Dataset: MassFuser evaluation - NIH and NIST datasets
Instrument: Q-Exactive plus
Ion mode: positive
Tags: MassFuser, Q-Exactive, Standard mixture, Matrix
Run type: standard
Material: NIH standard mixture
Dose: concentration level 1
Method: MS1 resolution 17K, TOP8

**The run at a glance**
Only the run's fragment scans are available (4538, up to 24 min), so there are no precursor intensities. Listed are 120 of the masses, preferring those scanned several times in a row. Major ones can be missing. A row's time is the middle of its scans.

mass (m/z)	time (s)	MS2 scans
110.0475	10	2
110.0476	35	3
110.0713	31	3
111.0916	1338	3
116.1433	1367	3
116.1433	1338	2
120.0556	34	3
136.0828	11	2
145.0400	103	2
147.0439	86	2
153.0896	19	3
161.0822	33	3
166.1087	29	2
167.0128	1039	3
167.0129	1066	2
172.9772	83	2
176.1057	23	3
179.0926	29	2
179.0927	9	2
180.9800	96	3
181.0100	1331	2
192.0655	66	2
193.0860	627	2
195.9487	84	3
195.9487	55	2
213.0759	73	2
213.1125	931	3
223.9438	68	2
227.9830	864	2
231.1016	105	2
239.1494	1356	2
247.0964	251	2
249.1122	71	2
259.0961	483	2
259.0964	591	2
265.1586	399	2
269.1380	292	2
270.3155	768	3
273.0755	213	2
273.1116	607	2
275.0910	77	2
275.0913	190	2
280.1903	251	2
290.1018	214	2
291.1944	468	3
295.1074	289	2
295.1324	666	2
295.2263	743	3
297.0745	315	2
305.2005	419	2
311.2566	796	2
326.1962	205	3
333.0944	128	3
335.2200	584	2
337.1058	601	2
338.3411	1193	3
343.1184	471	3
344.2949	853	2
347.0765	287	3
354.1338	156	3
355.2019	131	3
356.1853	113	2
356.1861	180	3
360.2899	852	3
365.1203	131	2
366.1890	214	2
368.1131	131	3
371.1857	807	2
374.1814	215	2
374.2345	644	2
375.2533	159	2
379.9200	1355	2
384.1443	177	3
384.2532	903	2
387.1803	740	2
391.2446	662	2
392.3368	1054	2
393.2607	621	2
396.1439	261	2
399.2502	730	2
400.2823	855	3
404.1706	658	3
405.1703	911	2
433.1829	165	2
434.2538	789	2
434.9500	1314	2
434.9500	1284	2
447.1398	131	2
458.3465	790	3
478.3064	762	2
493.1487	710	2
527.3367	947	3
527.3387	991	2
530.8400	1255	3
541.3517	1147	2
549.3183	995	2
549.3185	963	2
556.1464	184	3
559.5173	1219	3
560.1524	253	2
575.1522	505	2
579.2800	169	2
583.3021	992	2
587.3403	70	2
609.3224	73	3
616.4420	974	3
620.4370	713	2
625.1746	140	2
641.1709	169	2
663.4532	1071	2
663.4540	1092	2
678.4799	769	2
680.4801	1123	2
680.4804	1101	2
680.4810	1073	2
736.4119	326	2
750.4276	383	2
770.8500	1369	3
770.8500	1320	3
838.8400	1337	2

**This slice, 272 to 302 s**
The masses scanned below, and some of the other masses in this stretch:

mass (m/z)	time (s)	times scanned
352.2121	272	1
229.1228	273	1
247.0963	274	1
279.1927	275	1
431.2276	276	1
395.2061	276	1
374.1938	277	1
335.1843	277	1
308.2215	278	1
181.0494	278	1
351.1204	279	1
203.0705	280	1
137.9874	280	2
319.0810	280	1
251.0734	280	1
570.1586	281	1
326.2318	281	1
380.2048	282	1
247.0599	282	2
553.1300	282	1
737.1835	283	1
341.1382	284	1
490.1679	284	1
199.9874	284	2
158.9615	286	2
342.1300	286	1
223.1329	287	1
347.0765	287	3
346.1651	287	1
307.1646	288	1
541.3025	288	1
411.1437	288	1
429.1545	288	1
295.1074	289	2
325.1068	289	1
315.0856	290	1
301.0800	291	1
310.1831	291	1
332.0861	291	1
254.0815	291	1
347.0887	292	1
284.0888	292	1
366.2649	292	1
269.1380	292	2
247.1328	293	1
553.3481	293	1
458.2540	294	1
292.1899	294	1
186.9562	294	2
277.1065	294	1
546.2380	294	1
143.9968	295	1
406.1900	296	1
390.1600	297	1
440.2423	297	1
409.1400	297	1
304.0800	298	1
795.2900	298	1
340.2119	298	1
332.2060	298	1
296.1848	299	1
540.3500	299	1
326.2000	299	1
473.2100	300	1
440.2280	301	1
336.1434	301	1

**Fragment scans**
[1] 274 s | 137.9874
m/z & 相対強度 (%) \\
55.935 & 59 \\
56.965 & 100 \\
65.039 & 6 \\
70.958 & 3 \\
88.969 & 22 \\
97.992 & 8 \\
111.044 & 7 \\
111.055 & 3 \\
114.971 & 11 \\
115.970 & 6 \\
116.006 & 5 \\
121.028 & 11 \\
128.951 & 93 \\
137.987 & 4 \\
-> Likely inorganic or metal-containing ion. (p = 0.80)

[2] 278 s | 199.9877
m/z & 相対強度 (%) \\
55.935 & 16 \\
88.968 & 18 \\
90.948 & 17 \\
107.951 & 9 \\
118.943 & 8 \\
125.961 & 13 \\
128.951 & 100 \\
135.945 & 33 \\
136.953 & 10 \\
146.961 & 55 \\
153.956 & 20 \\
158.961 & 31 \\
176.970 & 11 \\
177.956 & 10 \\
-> Likely inorganic or metal-containing ion. (p = 0.80)

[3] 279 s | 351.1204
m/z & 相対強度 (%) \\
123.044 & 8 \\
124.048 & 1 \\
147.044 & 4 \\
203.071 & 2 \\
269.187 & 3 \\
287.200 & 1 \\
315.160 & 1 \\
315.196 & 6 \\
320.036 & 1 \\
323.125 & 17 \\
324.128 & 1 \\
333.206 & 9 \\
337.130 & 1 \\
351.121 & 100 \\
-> Best ion formula, uncertain: C19H20NaO5+. This ion alone may not settle the call. (p = 0.83).
Peak assignments:
  351.121 = precursor
  323.125 = C18H20NaO4+ (loss of CO)
  147.044 = C9H7O2+
  123.044 = C7H7O2+

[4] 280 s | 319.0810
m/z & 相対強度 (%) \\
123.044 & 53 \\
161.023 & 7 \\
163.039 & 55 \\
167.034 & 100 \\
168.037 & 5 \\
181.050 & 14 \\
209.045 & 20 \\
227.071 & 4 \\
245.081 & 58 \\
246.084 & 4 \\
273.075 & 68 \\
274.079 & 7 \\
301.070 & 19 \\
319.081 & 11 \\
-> [M+H]+ of C16H14O7; best candidate, uncertain: COc1cc(O)c2c(c1)OC(c1ccc(O)c(O)c1)C(O)C2=O. (p = 0.57). Likely class: Flavonoids.
Peak assignments:
  319.081 = precursor
  301.070 = C16H13O6+ (loss of H2O)
  273.075 = C15H13O5+ (loss of CH2O2)
  245.081 = C14H13O4+ (loss of C2H2O3)
  227.071 = C14H11O3+ (loss of C2H4O4)
  209.045 = C10H9O5+
  181.050 = C9H9O4+
  167.034 = C8H7O4+
  163.039 = C9H7O3+
  161.023 = C9H5O3+
  123.044 = C7H7O2+
Ranked candidates for C16H14O7 [M+H]+:
  COc1cc(O)c2c(c1)OC(c1ccc(O)c(O)c1)C(O)C2=O, p=0.57
  Cc1c(O)cc2c(c1O)C(=O)C(O)C(c1ccc(O)c(O)c1)O2, p=0.11
  Cc1c(O)cc(O)c2c1OC(c1ccc(O)c(O)c1)C(O)C2=O, p=0.05
  something else, p=0.27

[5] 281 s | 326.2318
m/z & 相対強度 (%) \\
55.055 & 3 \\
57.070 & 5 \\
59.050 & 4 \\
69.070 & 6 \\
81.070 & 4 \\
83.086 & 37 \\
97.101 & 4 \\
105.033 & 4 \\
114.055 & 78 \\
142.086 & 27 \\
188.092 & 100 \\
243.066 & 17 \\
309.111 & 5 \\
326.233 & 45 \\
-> C18H32NO4+; most likely C18H31NO4 as [M+H]+. No structure assigned. (p = 0.78).
Peak assignments:
  326.233 = precursor
  188.092 = C8H14NO4+
  142.086 = C7H12NO2+
  114.055 = C5H8NO2+
  83.086 = C6H11+
  69.070 = C5H9+
  57.070 = C4H9+

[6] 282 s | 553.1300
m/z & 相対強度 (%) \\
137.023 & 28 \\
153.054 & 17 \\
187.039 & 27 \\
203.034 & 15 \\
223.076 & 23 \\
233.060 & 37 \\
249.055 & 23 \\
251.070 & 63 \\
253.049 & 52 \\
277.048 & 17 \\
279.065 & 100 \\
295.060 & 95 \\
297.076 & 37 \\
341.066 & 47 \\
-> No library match. Tentative formulas, best first: C26H26NaO12+, score 0.22.

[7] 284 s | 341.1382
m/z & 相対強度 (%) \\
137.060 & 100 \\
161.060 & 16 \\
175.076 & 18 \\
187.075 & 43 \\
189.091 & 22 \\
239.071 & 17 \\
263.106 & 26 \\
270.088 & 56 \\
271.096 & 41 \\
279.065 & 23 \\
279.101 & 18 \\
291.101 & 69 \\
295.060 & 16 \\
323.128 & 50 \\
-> [M+H-H2O]+ of C20H22O6; best candidate, uncertain: pinoresinol, COc1cc(C2OCC3C(c4ccc(O)c(OC)c4)OCC23)ccc1O. (p = 0.68).
Peak assignments:
  323.128 = C20H19O4+ (loss of H2O)
  291.101 = C19H15O3+
  279.101 = C18H15O3+ (loss of C2H6O2)
  279.065 = C17H11O4+
  271.096 = C16H15O4+ (loss of C4H6O)
  270.088 = C16H14O4+•
  263.106 = C18H15O2+ (loss of C2H6O3)
  239.071 = C15H11O3+
  189.091 = C12H13O2+
  187.075 = C12H11O2+
  175.076 = C11H11O2+
  161.060 = C10H9O2+
  137.060 = C8H9O2+
Ranked candidates for C20H22O6 [M+H-H2O]+:
  pinoresinol, COc1cc(C2OCC3C(c4ccc(O)c(OC)c4)OCC23)ccc1O, p=0.68
  COc1cc(C2c3cc(O)c(OC)cc3CC3C(O)OCC23)ccc1O, p=0.08
  COc1cc(C2c3cc(O)c(OC)cc3C(O)C3COCC23)ccc1O, p=0.07
  something else, p=0.17

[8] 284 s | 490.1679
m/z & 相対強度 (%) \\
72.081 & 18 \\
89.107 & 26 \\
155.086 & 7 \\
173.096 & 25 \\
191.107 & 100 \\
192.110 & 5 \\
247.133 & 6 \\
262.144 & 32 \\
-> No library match. Tentative formulas, best first: C19H28N3O12+, score 0.17. Small ions: 155.086 C12H11+, 89.107 C4H13N2+, 72.081 C4H10N+.

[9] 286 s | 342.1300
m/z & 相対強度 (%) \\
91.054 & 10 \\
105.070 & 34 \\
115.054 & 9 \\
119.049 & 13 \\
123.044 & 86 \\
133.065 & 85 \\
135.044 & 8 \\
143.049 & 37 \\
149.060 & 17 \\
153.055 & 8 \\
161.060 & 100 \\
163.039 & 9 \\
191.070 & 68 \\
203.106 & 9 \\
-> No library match. Tentative formulas, best first: C14H20N3O7+, score 0.66. The first would be C14H19N3O7 as [M+H]+. If C14H20N3O7+: assigned product ions: 203.106 C13H15O2+, 191.070 C11H11O3+, 163.039 C9H7O3+, 161.060 C10H9O2+, 153.055 C8H9O3+, 149.060 C9H9O2+, 143.049 C10H7O+, 135.044 C8H7O2+, 133.065 C9H9O+, 123.044 C7H7O2+, 119.049 C8H7O+, 115.054 C9H7+, 105.070 C8H9+, 91.054 C7H7+.

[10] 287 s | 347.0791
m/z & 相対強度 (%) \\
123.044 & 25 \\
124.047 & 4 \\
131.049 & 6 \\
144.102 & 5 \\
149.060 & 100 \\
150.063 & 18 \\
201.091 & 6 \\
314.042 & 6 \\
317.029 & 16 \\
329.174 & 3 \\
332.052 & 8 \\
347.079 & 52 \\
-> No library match. Tentative formulas, best first: C17H16ClN2O4+, score 0.43. Small ions: 123.044 C7H7O2+.

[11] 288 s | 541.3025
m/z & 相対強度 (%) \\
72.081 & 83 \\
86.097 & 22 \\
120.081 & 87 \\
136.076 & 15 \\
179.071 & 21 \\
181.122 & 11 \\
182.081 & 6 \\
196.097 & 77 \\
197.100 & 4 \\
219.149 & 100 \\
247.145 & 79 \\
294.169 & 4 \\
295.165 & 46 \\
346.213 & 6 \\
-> Best ion formula, uncertain: C29H41N4O6+. This scan alone may not settle the call. (p = 0.60).
Peak assignments:
  346.213 = C19H28N3O3+
  295.165 = C15H23N2O4+
  247.145 = C14H19N2O2+
  219.149 = C13H19N2O+
  196.097 = C10H14NO3+
  182.081 = C9H12NO3+
  181.122 = C11H17O2+
  179.071 = C10H11O3+
  136.076 = C8H10NO+
  120.081 = C8H10N+
  86.097 = C5H12N+
  72.081 = C4H10N+

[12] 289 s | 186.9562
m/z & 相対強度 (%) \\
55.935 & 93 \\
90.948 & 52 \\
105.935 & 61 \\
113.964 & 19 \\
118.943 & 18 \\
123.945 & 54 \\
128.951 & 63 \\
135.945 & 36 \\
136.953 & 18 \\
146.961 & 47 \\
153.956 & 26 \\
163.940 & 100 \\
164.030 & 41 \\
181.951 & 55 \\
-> Likely inorganic or metal-containing ion. (p = 0.80)

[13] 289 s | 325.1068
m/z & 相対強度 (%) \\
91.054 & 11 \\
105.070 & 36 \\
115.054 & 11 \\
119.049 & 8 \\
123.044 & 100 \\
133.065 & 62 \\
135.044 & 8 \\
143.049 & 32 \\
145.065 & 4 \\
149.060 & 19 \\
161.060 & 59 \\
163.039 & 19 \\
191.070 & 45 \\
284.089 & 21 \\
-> Best ion formula, uncertain: C19H17O5+. (p = 0.54).
Peak assignments:
  191.070 = C11H11O3+
  163.039 = C9H7O3+
  161.060 = C10H9O2+
  149.060 = C9H9O2+
  145.065 = C10H9O+
  143.049 = C10H7O+
  135.044 = C8H7O2+
  133.065 = C9H9O+
  123.044 = C7H7O2+
  119.049 = C8H7O+
  115.054 = C9H7+
  105.070 = C8H9+
  91.054 = C7H7+
Ranked candidates for C19H16O5 [M+H]+:
  1,7-bis(3,4-dihydroxyphenyl)hepta-1,4,6-trien-3-one, O=C(C=CC=Cc1ccc(O)c(O)c1)C=Cc1ccc(O)c(O)c1, p=0.26
  something else, p=0.74

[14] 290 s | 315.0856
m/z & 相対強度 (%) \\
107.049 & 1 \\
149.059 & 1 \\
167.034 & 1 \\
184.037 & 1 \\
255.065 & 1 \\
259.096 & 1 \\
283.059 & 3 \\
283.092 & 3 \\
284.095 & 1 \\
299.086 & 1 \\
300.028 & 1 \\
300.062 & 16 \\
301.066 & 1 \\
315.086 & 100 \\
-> C17H15O6+; most likely C17H14O6 as [M+H]+. No structure assigned. (p = 0.95). Likely class: Isoflavonoids.
Peak assignments:
  315.086 = precursor
  300.062 = C16H12O6+•
  283.059 = C16H11O5+ (loss of CH4O)
  259.096 = C15H15O4+ (loss of C2O2)
  255.065 = C15H11O4+ (loss of C2H4O2)
  167.034 = C8H7O4+
  149.059 = C9H9O2+
  107.049 = C7H7O+
Ranked candidates for C17H14O6 [M+H]+:
  7,3'-Di-O-methylorobol, COc1cc(O)c2c(=O)c(-c3ccc(O)c(OC)c3)coc2c1, p=0.21
  Odoratin, COc1ccc(-c2coc3cc(O)c(OC)cc3c2=O)cc1O, p=0.08
  something else, p=0.71

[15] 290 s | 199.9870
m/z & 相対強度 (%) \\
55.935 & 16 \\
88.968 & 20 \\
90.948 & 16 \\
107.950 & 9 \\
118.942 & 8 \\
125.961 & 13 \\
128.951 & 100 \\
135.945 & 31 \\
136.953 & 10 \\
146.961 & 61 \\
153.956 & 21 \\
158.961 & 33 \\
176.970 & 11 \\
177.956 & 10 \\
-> Likely inorganic or metal-containing ion. (p = 0.80)

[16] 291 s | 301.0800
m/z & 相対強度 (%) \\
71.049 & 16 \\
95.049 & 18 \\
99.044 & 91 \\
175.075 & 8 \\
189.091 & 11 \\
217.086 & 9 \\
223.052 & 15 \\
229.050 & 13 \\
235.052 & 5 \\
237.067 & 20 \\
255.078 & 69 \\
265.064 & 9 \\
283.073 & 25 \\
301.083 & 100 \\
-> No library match. Formula: undetermined. Small ions: 99.044 C5H7O2+, 95.049 C6H7O+, 71.049 C4H7O+.

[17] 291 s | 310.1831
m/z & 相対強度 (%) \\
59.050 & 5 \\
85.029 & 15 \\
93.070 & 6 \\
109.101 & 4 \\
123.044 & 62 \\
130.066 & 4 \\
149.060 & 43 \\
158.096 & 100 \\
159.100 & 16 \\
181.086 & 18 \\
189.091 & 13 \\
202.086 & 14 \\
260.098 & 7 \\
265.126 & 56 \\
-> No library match. Tentative formulas, best first: C17H28NO2S+, score 0.46. Losses from the precursor: C2H7N to 265.126. Small ions: 123.044 C7H7O2+, 93.070 C7H9+, 85.029 C4H5O2+, 59.050 C3H7O+.

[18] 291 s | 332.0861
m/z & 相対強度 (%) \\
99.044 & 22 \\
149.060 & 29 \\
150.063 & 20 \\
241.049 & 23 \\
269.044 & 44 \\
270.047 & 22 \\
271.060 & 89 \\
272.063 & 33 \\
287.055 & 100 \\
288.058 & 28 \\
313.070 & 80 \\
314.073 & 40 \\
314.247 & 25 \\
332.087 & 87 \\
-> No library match. Formula: undetermined. Small ions: 99.044 C5H7O2+.

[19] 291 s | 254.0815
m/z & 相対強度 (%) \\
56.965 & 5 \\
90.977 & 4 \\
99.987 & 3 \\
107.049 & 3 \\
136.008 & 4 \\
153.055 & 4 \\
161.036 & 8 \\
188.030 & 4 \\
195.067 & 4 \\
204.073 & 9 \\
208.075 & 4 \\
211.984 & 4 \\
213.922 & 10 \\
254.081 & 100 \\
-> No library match. Formula: undetermined. Losses from the precursor: CH2O2 to 208.075.

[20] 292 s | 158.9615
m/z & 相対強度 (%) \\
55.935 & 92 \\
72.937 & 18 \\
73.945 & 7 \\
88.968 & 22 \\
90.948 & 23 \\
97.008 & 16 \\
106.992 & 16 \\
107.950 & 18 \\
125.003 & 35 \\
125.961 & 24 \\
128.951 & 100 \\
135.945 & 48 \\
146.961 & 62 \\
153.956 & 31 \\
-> Likely salt cluster ion. (p = 0.80)

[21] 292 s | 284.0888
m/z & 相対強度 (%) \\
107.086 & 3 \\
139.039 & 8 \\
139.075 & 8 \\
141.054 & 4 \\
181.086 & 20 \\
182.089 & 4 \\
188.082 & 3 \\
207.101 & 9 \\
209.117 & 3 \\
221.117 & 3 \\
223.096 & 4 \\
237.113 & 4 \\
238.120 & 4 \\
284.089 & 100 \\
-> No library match. Tentative formulas, best first: C9H19NO7P+, score 0.18. Small ions: 139.039 C7H7O3+, 107.086 C8H11+.

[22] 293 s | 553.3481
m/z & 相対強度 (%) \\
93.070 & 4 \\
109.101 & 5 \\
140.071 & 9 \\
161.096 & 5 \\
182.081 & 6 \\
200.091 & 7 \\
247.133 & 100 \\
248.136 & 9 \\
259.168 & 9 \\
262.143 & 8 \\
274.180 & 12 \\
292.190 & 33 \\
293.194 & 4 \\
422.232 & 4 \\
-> Best ion formula, uncertain: C29H49N2O8+. (p = 0.54).
Peak assignments:
  422.232 = C26H32NO4+
  292.190 = C17H26NO3+
  274.180 = C17H24NO2+
  262.143 = C15H20NO3+
  259.168 = C17H23O2+
  247.133 = C15H19O3+
  200.091 = C9H14NO4+
  182.081 = C9H12NO3+
  161.096 = C11H13O+
  140.071 = C7H10NO2+
  109.101 = C8H13+

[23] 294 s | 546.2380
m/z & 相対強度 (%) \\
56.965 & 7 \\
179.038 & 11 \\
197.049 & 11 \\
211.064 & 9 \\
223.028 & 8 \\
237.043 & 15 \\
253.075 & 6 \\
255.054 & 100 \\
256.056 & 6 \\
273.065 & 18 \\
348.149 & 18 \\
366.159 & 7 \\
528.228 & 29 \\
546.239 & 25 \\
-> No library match. Tentative formulas, best first: C25H42NO8P2+, score 0.85. The first would be C25H41NO8P2 as [M+H]+. If C25H42NO8P2+: peaks explained: 528.228 C25H40NO7P2+, 366.159 C15H30NO5P2+, 348.149 C15H28NO4P2+, 273.065 C8H19O6P2+, 255.054 C8H17O5P2+, 253.075 C9H19O4P2+, 237.043 C8H15O4P2+, 223.028 C7H13O4P2+, 211.064 C7H17O3P2+, 197.049 C6H15O3P2+. Losses from the precursor: H2O to 528.228.

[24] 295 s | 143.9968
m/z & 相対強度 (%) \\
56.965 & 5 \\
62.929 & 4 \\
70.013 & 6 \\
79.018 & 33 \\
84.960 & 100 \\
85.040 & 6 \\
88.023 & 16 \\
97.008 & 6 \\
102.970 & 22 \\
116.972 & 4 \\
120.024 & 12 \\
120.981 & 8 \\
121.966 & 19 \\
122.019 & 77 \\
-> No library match. Formula: undetermined. Small ions: 79.018 C5H3O+.

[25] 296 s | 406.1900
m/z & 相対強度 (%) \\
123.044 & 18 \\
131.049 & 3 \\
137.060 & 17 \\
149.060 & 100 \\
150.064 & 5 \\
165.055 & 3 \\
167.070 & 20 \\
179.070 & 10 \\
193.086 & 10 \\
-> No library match. Tentative formulas, best first: C18H32NO7S+, score 0.24.

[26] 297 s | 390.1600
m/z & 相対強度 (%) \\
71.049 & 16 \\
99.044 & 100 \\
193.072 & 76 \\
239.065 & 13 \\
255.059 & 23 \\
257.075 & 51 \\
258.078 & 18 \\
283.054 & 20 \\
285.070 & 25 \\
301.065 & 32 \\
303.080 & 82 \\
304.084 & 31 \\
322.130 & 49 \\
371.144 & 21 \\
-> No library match. Formula: undetermined. Small ions: 99.044 C5H7O2+, 71.049 C4H7O+.

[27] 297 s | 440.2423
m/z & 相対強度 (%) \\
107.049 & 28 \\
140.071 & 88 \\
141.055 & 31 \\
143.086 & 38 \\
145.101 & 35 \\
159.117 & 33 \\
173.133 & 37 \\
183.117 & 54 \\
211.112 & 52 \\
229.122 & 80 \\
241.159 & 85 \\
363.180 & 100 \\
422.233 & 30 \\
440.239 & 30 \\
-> Best ion formula, uncertain: C26H34NO5+. (p = 0.71).
Peak assignments:
  440.239 = precursor
  422.233 = C26H32NO4+ (loss of H2O)
  241.159 = C17H21O+
  229.122 = C15H17O2+
  211.112 = C15H15O+
  183.117 = C14H15+
  173.133 = C13H17+
  159.117 = C12H15+
  145.101 = C11H13+
  143.086 = C11H11+
  141.055 = C7H9O3+
  140.071 = C7H10NO2+
  107.049 = C7H7O+
Ranked candidates for C26H35NO6 [M+H-H2O]+:
  Lactimidomycin, CC(=CC(C)C(=O)CC(O)CC1CC(=O)NC(=O)C1)C1OC(=O)C=CCCC=CC=CC1C, p=0.11
  something else, p=0.89

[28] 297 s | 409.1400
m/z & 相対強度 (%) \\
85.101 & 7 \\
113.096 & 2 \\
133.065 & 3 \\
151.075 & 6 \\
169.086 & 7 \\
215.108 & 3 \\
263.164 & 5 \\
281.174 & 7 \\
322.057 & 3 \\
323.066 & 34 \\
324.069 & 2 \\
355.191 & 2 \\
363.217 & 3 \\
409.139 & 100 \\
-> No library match. Tentative formulas, best first: C22H21N2O6+, score 0.27. Small ions: 85.101 C6H13+.

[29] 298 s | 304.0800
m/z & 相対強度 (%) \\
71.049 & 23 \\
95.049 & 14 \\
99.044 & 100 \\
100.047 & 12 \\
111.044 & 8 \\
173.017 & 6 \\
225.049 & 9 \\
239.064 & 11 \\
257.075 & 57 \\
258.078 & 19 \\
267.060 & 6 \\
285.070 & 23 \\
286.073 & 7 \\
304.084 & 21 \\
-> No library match. Tentative formulas, best first: C8H19NO9P+, score 0.09. Small ions: 111.044 C6H7O2+, 99.044 C5H7O2+, 95.049 C6H7O+, 71.049 C4H7O+.

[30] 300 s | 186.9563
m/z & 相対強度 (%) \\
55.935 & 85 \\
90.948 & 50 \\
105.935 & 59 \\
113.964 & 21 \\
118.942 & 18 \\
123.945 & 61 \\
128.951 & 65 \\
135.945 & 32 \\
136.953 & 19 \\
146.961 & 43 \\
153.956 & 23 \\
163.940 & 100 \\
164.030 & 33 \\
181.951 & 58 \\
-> Likely inorganic or metal-containing ion. (p = 0.80)

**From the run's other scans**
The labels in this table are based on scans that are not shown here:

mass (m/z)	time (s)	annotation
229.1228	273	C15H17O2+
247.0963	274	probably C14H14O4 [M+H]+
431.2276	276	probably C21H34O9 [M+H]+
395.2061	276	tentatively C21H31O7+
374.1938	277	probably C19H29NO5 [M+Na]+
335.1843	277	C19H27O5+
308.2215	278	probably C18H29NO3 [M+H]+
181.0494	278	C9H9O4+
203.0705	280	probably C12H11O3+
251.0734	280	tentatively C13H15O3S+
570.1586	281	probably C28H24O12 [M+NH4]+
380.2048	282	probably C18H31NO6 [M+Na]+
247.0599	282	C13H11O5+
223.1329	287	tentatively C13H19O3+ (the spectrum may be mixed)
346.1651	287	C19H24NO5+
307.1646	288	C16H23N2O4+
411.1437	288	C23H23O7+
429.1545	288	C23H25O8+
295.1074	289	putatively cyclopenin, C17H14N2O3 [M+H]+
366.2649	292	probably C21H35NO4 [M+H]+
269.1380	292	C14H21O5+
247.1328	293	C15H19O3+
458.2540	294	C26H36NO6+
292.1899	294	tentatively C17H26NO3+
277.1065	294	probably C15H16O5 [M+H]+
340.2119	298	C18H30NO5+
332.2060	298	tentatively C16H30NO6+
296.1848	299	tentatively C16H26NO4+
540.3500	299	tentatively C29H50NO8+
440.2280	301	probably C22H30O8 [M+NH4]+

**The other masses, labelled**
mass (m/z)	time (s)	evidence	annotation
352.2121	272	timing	probably [M+H]+ of the molecule that gives 374.1938 (C19H29NO5)
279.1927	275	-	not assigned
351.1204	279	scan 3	tentatively C19H20NaO5+
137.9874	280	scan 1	probably an inorganic or metal-containing ion
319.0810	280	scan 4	tentatively COc1cc(O)c2c(c1)OC(c1ccc(O)c(O)c1)C(O)C2=O, C16H14O7 [M+H]+
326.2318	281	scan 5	probably C18H31NO4 [M+H]+
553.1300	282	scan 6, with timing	probably [M+H]+ of the molecule that gives 570.1586 (C28H24O12)
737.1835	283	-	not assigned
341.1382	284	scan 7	tentatively pinoresinol, C20H22O6 [M+H-H2O]+
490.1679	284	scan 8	not assigned
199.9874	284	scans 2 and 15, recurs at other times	probably an inorganic or metal-containing ion (perhaps background, or a peak's tail)
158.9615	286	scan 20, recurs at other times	probably a salt cluster ion (perhaps background, or a peak's tail)
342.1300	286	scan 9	not assigned
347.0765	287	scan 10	not assigned
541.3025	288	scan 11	tentatively C29H41N4O6+
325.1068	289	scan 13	tentatively C19H17O5+
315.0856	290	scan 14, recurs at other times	probably C17H14O6 [M+H]+ (perhaps background, or a peak's tail)
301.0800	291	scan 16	not assigned
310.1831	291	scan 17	not assigned
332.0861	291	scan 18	not assigned
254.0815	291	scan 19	not assigned
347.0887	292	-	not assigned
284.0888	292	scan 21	not assigned
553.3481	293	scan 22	tentatively C29H49N2O8+
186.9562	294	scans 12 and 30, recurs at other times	probably an inorganic or metal-containing ion (perhaps background, or a peak's tail)
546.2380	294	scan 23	not assigned
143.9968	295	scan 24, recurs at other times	not assigned (perhaps background, or a peak's tail)
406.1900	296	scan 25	not assigned
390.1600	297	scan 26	not assigned
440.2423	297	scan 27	tentatively C26H34NO5+
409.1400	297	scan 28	not assigned
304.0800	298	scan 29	not assigned
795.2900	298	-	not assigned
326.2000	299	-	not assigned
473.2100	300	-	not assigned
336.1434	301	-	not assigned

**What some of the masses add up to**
- At 277 s, 2 masses probably come from one molecule, C19H29NO5: 374.1938 [M+Na]+ and 352.2121 [M+H]+.
- At 281 s, 2 masses probably come from one molecule, C28H24O12: 570.1586 [M+NH4]+ and 553.1300 [M+H]+.